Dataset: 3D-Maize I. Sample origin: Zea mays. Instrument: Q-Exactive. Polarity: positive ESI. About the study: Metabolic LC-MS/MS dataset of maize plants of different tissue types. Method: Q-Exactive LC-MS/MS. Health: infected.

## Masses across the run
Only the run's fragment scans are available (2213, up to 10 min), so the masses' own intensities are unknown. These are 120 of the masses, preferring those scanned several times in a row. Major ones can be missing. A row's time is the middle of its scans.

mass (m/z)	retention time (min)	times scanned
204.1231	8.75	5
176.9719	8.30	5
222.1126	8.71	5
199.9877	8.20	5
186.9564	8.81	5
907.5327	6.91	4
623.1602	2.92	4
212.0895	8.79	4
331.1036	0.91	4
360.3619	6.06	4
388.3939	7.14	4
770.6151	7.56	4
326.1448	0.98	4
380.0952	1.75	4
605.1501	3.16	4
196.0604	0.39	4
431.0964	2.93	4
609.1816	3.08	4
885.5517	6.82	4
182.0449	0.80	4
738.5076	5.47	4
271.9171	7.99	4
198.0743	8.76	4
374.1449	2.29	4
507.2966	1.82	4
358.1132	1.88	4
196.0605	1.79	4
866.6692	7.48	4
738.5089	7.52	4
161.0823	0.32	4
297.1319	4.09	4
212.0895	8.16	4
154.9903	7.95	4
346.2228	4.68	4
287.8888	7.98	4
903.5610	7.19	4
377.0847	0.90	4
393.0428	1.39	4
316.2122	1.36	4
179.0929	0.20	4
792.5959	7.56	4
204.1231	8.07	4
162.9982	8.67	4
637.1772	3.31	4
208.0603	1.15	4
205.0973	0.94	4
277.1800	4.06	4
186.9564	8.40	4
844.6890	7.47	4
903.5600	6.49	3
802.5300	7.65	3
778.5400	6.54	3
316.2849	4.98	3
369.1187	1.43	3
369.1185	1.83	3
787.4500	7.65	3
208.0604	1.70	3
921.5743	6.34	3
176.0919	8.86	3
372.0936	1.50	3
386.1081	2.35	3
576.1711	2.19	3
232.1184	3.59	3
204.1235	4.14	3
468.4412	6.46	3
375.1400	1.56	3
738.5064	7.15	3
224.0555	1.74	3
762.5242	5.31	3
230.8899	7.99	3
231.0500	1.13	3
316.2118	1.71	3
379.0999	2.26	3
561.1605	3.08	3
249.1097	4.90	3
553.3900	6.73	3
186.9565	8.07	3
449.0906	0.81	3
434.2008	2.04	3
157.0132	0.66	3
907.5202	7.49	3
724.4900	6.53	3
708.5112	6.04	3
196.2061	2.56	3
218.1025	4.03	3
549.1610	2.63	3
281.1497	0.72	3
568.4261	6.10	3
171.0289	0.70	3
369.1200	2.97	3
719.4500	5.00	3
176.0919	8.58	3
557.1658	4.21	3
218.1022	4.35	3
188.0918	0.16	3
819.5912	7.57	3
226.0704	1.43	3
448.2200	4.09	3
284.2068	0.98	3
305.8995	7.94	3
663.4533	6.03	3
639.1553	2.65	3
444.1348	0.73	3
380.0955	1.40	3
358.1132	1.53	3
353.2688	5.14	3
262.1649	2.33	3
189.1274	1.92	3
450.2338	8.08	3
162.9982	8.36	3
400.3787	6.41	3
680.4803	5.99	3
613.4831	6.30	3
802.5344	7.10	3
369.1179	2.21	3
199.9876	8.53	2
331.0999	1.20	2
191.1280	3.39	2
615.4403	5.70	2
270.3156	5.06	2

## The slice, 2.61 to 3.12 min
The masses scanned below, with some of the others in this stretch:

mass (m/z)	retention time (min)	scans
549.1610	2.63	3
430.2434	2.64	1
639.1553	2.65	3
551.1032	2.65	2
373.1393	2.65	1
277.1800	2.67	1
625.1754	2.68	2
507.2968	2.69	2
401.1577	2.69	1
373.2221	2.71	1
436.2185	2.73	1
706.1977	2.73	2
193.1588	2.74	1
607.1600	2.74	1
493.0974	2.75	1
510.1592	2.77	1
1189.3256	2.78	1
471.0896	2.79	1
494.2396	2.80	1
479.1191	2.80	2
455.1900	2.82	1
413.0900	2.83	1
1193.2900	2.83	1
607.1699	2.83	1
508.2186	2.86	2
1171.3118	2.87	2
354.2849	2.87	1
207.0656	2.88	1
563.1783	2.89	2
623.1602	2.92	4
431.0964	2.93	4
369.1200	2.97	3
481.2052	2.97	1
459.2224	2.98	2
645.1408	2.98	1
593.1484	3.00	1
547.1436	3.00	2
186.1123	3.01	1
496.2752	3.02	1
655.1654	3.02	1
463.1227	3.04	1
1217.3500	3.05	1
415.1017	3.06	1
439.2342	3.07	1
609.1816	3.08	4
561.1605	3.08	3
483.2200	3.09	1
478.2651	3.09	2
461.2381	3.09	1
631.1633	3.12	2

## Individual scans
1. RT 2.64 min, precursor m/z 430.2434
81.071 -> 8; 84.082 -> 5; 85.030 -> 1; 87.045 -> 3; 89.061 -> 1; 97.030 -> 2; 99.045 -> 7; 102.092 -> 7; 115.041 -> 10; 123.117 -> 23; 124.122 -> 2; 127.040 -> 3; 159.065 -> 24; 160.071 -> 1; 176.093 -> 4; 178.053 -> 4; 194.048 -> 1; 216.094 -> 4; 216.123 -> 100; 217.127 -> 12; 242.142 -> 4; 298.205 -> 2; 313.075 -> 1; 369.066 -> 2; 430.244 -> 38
Likely COC(=O)CCC(=O)OCCN1C(C)(C)CC(OC(=O)CCC(=O)OC)CC1(C)C (C21H35NO8, [M+H]+). Estimated probability 0.78. Class: Carboxylic acids and derivatives.
Possible structures for C21H35NO8 [M+H]+ (probability):
  COC(=O)CCC(=O)OCCN1C(C)(C)CC(OC(=O)CCC(=O)OC)CC1(C)C: 0.78
  something else: 0.22
Peaks:
  430.244 C21H36NO8+ precursor
  216.123 C10H18NO4+
  159.065 C7H11O4+
  123.117 C9H15+
  102.092 C5H12NO+
  99.045 C5H7O2+
  81.071 C6H9+

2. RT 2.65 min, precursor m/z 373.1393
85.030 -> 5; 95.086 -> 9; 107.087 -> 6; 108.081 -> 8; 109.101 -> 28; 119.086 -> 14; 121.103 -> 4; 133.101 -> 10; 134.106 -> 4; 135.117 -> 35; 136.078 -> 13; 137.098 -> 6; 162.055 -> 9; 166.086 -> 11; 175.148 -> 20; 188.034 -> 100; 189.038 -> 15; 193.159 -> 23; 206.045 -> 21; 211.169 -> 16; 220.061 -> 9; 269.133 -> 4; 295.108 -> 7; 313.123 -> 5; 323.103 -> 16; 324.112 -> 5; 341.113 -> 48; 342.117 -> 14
Ion C19H21N2O6+, likely [M+H]+ of C19H20N2O6; structure open. This scan alone may not settle the call. Estimated probability 0.70.
Peaks:
  341.113 C18H17N2O5+ (loss of CH4O)
  323.103 C18H15N2O4+
  295.108 C17H15N2O3+ (loss of C2H6O3)
  220.061 C11H10NO4+ (loss of C8H11NO2)
  206.045 C10H8NO4+ (loss of C9H13NO2)
  188.034 C10H6NO3+ (loss of C9H15NO3)
  166.086 C9H12NO2+
  162.055 C9H8NO2+
  135.117 C10H15+
  133.101 C10H13+
  119.086 C9H11+
  109.101 C8H13+
  108.081 C7H10N+
  95.086 C7H11+

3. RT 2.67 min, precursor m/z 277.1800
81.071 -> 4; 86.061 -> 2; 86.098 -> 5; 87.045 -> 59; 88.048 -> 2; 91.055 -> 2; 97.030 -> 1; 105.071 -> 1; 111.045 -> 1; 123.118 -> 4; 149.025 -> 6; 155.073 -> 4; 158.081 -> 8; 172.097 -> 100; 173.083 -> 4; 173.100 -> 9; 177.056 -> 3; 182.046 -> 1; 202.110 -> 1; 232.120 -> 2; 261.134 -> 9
Ion formula probably C17H25O3+. The call may need more than this one scan. Some main peaks are unassigned, so the spectrum may be mixed.

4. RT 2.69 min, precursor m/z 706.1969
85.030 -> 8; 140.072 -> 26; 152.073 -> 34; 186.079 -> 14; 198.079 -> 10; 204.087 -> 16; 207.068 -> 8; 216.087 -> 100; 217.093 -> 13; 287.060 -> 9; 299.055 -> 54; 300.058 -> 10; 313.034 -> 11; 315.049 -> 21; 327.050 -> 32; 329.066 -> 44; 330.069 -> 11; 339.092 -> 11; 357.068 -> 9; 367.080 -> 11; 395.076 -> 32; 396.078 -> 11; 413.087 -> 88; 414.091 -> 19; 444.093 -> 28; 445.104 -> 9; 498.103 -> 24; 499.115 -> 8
Ion formula probably C32H36NO17+. Estimated probability 0.56.
Peaks:
  498.103 C24H20NO11+
  444.093 C21H18NO10+
  413.087 C21H17O9+
  395.076 C21H15O8+
  357.068 C11H17O13+
  339.092 C12H19O11+
  329.066 C17H13O7+
  327.050 C17H11O7+
  315.049 C16H11O7+
  313.034 C16H9O7+
  299.055 C16H11O6+
  216.087 C9H14NO5+
  204.087 C8H14NO5+

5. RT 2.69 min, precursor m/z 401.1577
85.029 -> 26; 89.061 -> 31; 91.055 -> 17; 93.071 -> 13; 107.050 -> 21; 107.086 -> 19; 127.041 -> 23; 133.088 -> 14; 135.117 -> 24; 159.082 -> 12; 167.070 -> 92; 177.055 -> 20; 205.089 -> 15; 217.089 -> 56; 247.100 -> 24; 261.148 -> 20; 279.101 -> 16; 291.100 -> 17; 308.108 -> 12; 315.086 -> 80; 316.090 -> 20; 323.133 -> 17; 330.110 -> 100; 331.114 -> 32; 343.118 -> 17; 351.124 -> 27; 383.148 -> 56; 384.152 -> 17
Ion C22H25O7+, likely [M+H]+ of C22H24O7; structure open. Estimated probability 0.77.
Possible structures for C22H26O8 [M+H-H2O]+ (probability):
  syringaresinol, COc1cc(C2OCC3C(c4cc(OC)c(O)c(OC)c4)OCC23)cc(OC)c1O: 0.17
  something else: 0.83
Peaks:
  383.148 C22H23O6+ (loss of H2O)
  351.124 C21H19O5+
  343.118 C19H19O6+ (loss of C3H6O)
  330.110 C18H18O6+•
  315.086 C17H15O6+ (loss of C5H10O)
  279.101 C18H15O3+ (loss of C4H10O4)
  261.148 C16H21O3+ (loss of C6H4O4)
  177.055 C10H9O3+
  167.070 C9H11O3+
  135.117 C10H15+
  107.086 C8H11+
  107.050 C7H7O+
  91.055 C7H7+
  85.029 C4H5O2+

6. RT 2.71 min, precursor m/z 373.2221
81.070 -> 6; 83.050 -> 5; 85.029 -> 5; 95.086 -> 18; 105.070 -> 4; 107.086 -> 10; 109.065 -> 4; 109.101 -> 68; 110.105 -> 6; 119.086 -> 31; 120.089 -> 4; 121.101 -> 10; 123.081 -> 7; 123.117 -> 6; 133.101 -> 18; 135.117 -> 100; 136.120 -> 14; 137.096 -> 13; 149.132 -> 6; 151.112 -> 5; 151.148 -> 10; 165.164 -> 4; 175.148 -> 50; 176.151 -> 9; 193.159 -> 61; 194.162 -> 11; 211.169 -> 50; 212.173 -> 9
Ion C19H33O7+, likely [M+H]+ of C19H32O7; structure open. Estimated probability 0.98. Class: Fatty Acyls.
Possible structures for C19H32O7 [M+H]+ (probability):
  CC1=CC(=O)CC(C)(C)C1CCC(C)OC1OC(CO)C(O)C(O)C1O: 0.12
  something else: 0.88
Peaks:
  211.169 C13H23O2+ (loss of C6H10O5)
  193.159 C13H21O+ (loss of C6H12O6)
  175.148 C13H19+ (loss of C6H14O7)
  151.148 C11H19+
  151.112 C10H15O+
  149.132 C11H17+
  137.096 C9H13O+
  135.117 C10H15+
  133.101 C10H13+
  123.117 C9H15+
  123.081 C8H11O+
  121.101 C9H13+
  119.086 C9H11+
  109.101 C8H13+
  107.086 C8H11+
  95.086 C7H11+
  85.029 C4H5O2+
  83.050 C5H7O+
  81.070 C6H9+

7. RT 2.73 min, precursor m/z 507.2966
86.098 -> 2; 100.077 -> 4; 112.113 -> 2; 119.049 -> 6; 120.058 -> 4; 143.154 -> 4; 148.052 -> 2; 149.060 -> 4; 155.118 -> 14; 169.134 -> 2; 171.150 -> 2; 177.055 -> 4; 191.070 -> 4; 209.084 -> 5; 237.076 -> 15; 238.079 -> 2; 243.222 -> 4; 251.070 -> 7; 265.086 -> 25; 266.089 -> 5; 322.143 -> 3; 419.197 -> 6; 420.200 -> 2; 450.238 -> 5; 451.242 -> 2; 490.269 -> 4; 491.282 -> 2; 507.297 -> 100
Candidate ion formulas, none certain: C29H39N4O4+ 0.56. If right, neutral C29H38N4O4, [M+H]+. If C29H39N4O4+: fragments: 490.269 C29H36N3O4+, 450.238 C26H32N3O4+, 419.197 C25H27N2O4+, 265.086 C17H13O3+, 251.070 C16H11O3+, 191.070 C11H11O3+, 177.055 C10H9O3+, 171.150 C9H19N2O+, 169.134 C9H17N2O+, 155.118 C8H15N2O+, 149.060 C9H9O2+, 143.154 C8H19N2+, 119.049 C8H7O+, 112.113 C7H14N+. Mass differences fit NH3 to 490.269.

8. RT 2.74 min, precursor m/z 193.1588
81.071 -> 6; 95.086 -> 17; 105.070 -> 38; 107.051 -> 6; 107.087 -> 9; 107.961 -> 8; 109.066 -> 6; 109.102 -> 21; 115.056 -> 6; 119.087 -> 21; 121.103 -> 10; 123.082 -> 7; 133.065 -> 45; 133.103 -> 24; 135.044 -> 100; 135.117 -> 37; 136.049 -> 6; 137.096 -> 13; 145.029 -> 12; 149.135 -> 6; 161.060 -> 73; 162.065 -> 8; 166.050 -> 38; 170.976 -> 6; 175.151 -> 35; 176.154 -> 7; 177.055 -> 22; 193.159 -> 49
Composition C13H21O+; not identified further. This scan alone may not settle the call. Some main peaks are unassigned, so the spectrum may be mixed.

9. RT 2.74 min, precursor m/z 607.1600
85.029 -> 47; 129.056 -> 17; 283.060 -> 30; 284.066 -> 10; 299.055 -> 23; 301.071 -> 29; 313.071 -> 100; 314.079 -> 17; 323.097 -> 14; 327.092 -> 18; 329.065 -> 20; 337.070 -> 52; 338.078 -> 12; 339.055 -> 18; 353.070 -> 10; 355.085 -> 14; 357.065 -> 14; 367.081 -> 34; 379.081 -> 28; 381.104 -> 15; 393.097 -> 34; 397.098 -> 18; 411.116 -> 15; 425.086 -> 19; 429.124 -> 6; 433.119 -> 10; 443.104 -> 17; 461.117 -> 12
Candidate ion formulas, none certain: C27H31N2O12S+ 0.16. Low-mass fragments fit 85.029 C4H5O2+.

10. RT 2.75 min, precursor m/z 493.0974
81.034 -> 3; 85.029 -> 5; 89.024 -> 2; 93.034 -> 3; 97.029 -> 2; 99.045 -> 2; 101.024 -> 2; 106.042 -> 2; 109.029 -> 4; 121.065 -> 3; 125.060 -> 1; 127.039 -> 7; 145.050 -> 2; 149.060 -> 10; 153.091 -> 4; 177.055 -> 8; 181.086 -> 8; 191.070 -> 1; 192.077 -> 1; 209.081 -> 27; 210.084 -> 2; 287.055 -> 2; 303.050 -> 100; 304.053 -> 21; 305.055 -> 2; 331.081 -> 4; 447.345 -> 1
Ion C22H21O13+, likely [M+H]+ of C22H20O13; structure open. Estimated probability 0.81.
Possible structures for C22H20O13 [M+H]+ (probability):
  O=COCC1OC(Oc2c(-c3ccc(O)c(O)c3)oc3cc(O)cc(O)c3c2=O)C(O)C(O)C1O (in silico): 0.06
  O=CC1(Oc2c(-c3ccc(O)c(O)c3)oc3cc(O)cc(O)c3c2=O)OC(CO)C(O)C(O)C1O: 0.04
  something else: 0.90
Peaks:
  303.050 C15H11O7+ (loss of C7H10O6)
  209.081 C11H13O4+
  181.086 C10H13O3+
  177.055 C10H9O3+
  149.060 C9H9O2+
  127.039 C6H7O3+
  85.029 C4H5O2+

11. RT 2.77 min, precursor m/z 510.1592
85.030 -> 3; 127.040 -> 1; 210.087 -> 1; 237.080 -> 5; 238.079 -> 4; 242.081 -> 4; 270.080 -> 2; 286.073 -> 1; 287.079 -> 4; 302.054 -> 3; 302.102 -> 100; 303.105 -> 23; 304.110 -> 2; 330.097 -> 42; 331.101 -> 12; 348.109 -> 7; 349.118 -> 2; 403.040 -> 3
Ion C23H28NO12+, likely [M+H]+ of C23H27NO12; structure open. Estimated probability 0.71.
Peaks:
  348.109 C17H18NO7+ (loss of C6H10O5)
  330.097 C17H16NO6+ (loss of C6H12O6)
  302.102 C16H16NO5+

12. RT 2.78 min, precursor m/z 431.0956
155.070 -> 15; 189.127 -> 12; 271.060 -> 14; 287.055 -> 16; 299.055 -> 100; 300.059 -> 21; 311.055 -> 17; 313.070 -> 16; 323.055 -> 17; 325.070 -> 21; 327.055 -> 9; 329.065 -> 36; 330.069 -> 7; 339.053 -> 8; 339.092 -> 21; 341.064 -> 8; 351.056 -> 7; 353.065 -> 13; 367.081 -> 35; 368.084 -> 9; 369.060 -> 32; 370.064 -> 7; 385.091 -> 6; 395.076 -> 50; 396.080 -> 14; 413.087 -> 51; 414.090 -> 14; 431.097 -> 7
Ion C21H19O10+, likely [M+H]+ of C21H18O10; structure open. Estimated probability 0.89. Class: Flavonoids.
Possible structures for C21H18O10 [M+H]+ (probability):
  Derhamnosylmaysin, CC1OC(c2c(O)cc3oc(-c4ccc(O)c(O)c4)cc(=O)c3c2O)C(O)C(O)C1=O: 0.12
  something else: 0.88
Peaks:
  431.097 C21H19O10+ precursor
  413.087 C21H17O9+ (loss of H2O)
  395.076 C21H15O8+ (loss of 2 H2O)
  385.091 C20H17O8+ (loss of CH2O2)
  369.060 C19H13O8+ (loss of C2H6O2)
  367.081 C20H15O7+ (loss of CH2O2 + H2O)
  353.065 C19H13O7+ (loss of C2H6O3)
  341.064 C18H13O7+ (loss of C3H6O3)
  329.065 C17H13O7+ (loss of C4H6O3)
  325.070 C18H13O6+ (loss of C3H6O4)
  323.055 C18H11O6+ (loss of C3H8O4)
  313.070 C17H13O6+ (loss of C4H6O4)
  311.055 C17H11O6+ (loss of C4H8O4)
  299.055 C16H11O6+ (loss of C5H8O4)
  287.055 C15H11O6+ (loss of C6H8O4)
  271.060 C15H11O5+ (loss of C6H8O5)
  155.070 C8H11O3+

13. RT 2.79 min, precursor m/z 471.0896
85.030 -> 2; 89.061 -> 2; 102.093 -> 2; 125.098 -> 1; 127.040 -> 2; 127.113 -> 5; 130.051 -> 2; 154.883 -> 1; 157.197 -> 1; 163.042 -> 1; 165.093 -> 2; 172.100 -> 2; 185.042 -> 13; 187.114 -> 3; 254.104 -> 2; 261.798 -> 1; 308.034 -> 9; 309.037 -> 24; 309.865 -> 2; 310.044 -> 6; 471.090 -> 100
Tentatively Kaempferol-3-O-glucoside, O=c1c(OC2OC(CO)C(O)C(O)C2O)c(-c2ccc(O)cc2)oc2cc(O)cc(O)c12 or a related isomer (C21H20O11, [M+Na]+). This scan alone may not settle the call. Estimated probability 0.65.
Possible structures for C21H20O11 [M+Na]+ (probability):
  Kaempferol-3-O-glucoside, O=c1c(OC2OC(CO)C(O)C(O)C2O)c(-c2ccc(O)cc2)oc2cc(O)cc(O)c12: 0.30
  Cyanidin 3-Galactoside, [O-]c1cc(-c2[o+]c3cc(O)cc(O)c3cc2OC2OC(CO)C(O)C(O)C2O)ccc1O: 0.09
  kaempferol-7-O-hexoside, O=c1c(O)c(-c2ccc(O)cc2)oc2cc(OC3OC(CO)C(O)C(O)C3O)cc(O)c12: 0.03
  something else: 0.58
Peaks:
  471.090 C21H20NaO11+ precursor
  310.044 C15H11NaO6+•
  309.037 C15H10NaO6+ (loss of C6H10O5)
  185.042 C6H10NaO5+
  85.030 C4H5O2+

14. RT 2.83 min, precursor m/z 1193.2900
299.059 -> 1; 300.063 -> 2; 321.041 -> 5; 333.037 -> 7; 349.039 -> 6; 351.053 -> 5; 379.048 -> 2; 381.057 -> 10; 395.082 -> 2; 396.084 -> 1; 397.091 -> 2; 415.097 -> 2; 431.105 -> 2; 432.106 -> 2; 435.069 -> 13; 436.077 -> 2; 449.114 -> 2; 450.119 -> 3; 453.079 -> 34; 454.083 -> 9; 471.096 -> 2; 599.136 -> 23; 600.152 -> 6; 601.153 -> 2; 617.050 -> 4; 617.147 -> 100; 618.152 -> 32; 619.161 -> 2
Ion formula probably C54H58NaO29+. Another ion of the same compound would help confirm this. Some main peaks are unassigned, so the spectrum may be mixed.

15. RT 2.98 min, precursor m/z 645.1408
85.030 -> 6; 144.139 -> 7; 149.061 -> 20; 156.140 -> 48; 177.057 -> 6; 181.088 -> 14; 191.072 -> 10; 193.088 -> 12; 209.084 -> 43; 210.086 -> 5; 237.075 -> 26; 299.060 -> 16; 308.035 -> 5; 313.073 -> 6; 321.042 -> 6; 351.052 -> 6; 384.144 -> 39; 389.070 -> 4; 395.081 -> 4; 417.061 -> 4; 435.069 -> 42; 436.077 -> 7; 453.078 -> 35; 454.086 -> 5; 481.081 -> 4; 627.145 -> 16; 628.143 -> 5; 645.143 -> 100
Ion formula probably C28H30NaO16+. This scan alone may not settle the call. Estimated probability 0.84.
Peaks:
  645.143 C28H30NaO16+ precursor
  454.086 C21H19NaO10+•
  453.078 C21H18NaO10+ (loss of C7H12O6)
  436.077 C21H17NaO9+•
  435.069 C21H16NaO9+
  417.061 C21H14NaO8+
  384.144 C18H24O9+•
  313.073 C17H13O6+
  237.075 C12H13O5+
  85.030 C4H5O2+

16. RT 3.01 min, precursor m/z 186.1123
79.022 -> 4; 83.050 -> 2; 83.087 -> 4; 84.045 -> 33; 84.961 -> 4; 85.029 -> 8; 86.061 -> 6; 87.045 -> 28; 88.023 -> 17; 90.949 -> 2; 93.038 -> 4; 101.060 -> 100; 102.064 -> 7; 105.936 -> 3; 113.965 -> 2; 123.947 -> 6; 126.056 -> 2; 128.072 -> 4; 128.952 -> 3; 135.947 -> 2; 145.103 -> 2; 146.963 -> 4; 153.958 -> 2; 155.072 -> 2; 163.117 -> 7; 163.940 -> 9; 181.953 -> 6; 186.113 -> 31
Ion formula probably C9H16NO3+. Estimated probability 0.78.
Peaks:
  186.113 C9H16NO3+ precursor
  101.060 C5H9O2+ (loss of C4H7NO)
  87.045 C4H7O2+ (loss of C5H9NO)
  85.029 C4H5O2+ (loss of C5H11NO)
  84.045 C4H6NO+ (loss of C5H10O2)

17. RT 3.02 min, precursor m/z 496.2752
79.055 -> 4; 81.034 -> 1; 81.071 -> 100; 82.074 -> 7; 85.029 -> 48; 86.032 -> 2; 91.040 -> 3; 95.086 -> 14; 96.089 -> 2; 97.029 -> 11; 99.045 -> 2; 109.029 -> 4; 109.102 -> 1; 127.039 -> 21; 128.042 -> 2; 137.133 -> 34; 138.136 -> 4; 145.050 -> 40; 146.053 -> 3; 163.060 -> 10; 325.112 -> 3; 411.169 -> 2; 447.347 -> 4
Tentatively Jasminoside N, CC(C)=CCCC(C)=CCOC1OC(COC2OC(CO)C(O)C(O)C2O)C(O)C(O)C1O or a related isomer (C22H38O11, [M+NH4]+). Estimated probability 0.51. Class: Prenol lipids.
Possible structures for C22H38O11 [M+NH4]+ (probability):
  Jasminoside N, CC(C)=CCCC(C)=CCOC1OC(COC2OC(CO)C(O)C(O)C2O)C(O)C(O)C1O: 0.12
  C=CC(C)(CCC=C(C)C)OC1OC(CO)C(OC2OC(CO)C(O)C(O)C2O)C(O)C1O: 0.09
  CC(C)=CCCC(C)=CCOC1OC(CO)C(OC2OC(CO)C(O)C(O)C2O)C(O)C1O: 0.06
  C=CC(C)(CCC=C(C)C)OC1OC(COC2OC(CO)C(O)C(O)C2O)C(O)C(O)C1O (in silico): 0.03
  something else: 0.70
Peaks:
  163.060 C6H11O5+
  145.050 C6H9O4+
  137.133 C10H17+
  127.039 C6H7O3+
  109.029 C6H5O2+
  97.029 C5H5O2+
  95.086 C7H11+
  85.029 C4H5O2+
  81.071 C6H9+
  79.055 C6H7+

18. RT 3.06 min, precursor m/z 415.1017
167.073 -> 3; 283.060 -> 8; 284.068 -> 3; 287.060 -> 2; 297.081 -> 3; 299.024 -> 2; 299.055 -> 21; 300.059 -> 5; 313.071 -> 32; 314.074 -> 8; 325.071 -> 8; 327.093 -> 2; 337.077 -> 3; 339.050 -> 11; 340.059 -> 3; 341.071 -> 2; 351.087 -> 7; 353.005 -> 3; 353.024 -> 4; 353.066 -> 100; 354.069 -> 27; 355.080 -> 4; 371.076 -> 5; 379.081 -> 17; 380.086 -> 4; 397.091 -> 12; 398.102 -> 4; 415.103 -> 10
Ion C21H19O9+, likely [M+H]+ of C21H18O9; structure open. Estimated probability 0.86. Class: Flavonoids.
Possible structures for C21H18O9 [M+H]+ (probability):
  CC1OC(c2c(O)cc(O)c3c(=O)cc(-c4ccc(O)c(O)c4)oc23)CC(=O)C1O: 0.10
  something else: 0.90
Peaks:
  415.103 C21H19O9+ precursor
  397.091 C21H17O8+ (loss of H2O)
  379.081 C21H15O7+ (loss of 2 H2O)
  371.076 C19H15O8+ (loss of C2H4O)
  353.066 C19H13O7+ (loss of C2H6O2)
  351.087 C20H15O6+ (loss of CH2O2 + H2O)
  339.050 C18H11O7+ (loss of C3H8O2)
  325.071 C18H13O6+ (loss of C3H6O3)
  313.071 C17H13O6+ (loss of C4H6O3)
  299.055 C16H11O6+ (loss of C5H8O3)
  283.060 C16H11O5+ (loss of C5H8O4)

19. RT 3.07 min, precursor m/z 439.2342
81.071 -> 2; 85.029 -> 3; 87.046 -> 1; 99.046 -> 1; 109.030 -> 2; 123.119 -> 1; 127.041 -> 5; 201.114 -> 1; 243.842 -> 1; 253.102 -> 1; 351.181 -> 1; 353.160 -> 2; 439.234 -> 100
Low-mass fragments fit 85.029 C4H5O2+, 81.071 C6H9+.

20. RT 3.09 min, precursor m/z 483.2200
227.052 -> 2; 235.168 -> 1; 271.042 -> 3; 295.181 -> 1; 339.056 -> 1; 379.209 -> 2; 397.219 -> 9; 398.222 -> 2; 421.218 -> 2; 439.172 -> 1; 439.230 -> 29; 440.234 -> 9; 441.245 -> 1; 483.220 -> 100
Ion C22H36NaO10+, likely [M+Na]+ of C22H36O10; structure open. Estimated probability 0.85.
Peaks:
  483.220 C22H36NaO10+ precursor
  439.230 C21H36NaO8+ (loss of CO2)
  397.219 C19H34NaO7+ (loss of C3H2O3)
  379.209 C19H32NaO6+ (loss of C3H4O4)
  271.042 C9H12NaO8+
  235.168 C13H24NaO2+
  227.052 C8H12NaO6+

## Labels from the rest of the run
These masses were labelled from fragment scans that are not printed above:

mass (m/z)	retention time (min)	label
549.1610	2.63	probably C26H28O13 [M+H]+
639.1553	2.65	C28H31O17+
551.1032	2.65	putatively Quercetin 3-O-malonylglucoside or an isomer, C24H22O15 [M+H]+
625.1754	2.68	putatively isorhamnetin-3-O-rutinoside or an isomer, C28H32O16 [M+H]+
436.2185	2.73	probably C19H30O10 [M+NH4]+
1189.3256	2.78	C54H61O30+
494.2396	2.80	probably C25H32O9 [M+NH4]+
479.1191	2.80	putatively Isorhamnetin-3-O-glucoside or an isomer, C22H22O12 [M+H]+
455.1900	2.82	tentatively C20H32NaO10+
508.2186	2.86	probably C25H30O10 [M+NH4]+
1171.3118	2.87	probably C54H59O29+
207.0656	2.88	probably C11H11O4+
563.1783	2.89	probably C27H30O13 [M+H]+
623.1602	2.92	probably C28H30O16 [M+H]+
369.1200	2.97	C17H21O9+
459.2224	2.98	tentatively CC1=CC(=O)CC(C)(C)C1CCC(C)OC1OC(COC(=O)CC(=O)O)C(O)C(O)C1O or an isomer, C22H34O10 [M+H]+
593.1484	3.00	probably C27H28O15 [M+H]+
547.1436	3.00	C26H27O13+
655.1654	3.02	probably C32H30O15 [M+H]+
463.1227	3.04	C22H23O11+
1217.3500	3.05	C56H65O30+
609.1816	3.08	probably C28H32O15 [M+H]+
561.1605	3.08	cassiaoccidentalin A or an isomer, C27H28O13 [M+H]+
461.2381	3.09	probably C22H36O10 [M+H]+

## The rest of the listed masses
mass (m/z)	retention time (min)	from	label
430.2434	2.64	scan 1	likely COC(=O)CCC(=O)OCCN1C(C)(C)CC(OC(=O)CCC(=O)OC)CC1(C)C, C21H35NO8 [M+H]+, usually a lab contaminant
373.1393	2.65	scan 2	probably C19H20N2O6 [M+H]+
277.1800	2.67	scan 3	tentatively C17H25O3+ (the spectrum may be mixed)
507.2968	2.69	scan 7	no label
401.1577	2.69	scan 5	probably C22H24O7 [M+H]+
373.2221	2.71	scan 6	probably C19H32O7 [M+H]+
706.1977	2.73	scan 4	tentatively C32H36NO17+
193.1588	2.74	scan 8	probably C13H21O+ (the spectrum may be mixed)
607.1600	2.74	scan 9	no label
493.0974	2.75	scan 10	probably C22H20O13 [M+H]+
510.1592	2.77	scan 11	probably C23H27NO12 [M+H]+
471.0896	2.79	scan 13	tentatively Kaempferol-3-O-glucoside or an isomer, C21H20O11 [M+Na]+
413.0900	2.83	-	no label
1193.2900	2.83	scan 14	tentatively C54H58NaO29+ (the spectrum may be mixed)
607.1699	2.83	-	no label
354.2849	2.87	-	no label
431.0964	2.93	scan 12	probably C21H18O10 [M+H]+
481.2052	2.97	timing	probably [M+Na]+ of the molecule that gives 459.2224 (C22H34O10)
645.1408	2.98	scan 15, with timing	probably [M+Na]+ of the molecule that gives 623.1602 (C28H30O16)
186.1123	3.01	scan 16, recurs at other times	tentatively C9H16NO3+ (perhaps background, or a peak's tail)
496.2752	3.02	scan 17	tentatively Jasminoside N or an isomer, C22H38O11 [M+NH4]+
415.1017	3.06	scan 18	probably C21H18O9 [M+H]+
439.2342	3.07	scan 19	no label
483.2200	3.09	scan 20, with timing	probably [M+Na]+ of the molecule that gives 461.2381 (C22H36O10)
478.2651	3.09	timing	probably [M+NH4]+ of the molecule that gives 461.2381 (C22H36O10)
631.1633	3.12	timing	probably [M+Na]+ of the molecule that gives 609.1816 (C28H32O15)

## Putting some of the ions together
- At 2.92 min, 2 masses probably come from one molecule, C28H30O16: 623.1602 [M+H]+ and 645.1408 [M+Na]+.
- At 2.98 min, 2 masses probably come from one molecule, tentatively CC1=CC(=O)CC(C)(C)C1CCC(C)OC1OC(COC(=O)CC(=O)O)C(O)C(O)C1O or an isomer (C22H34O10): 459.2224 [M+H]+ and 481.2052 [M+Na]+.
- At 3.08 min, 2 masses probably come from one molecule, C28H32O15: 609.1816 [M+H]+ and 631.1633 [M+Na]+.
- At 3.09 min, 3 masses probably come from one molecule, C22H36O10: 461.2381 [M+H]+, 483.2200 [M+Na]+ and 478.2651 [M+NH4]+.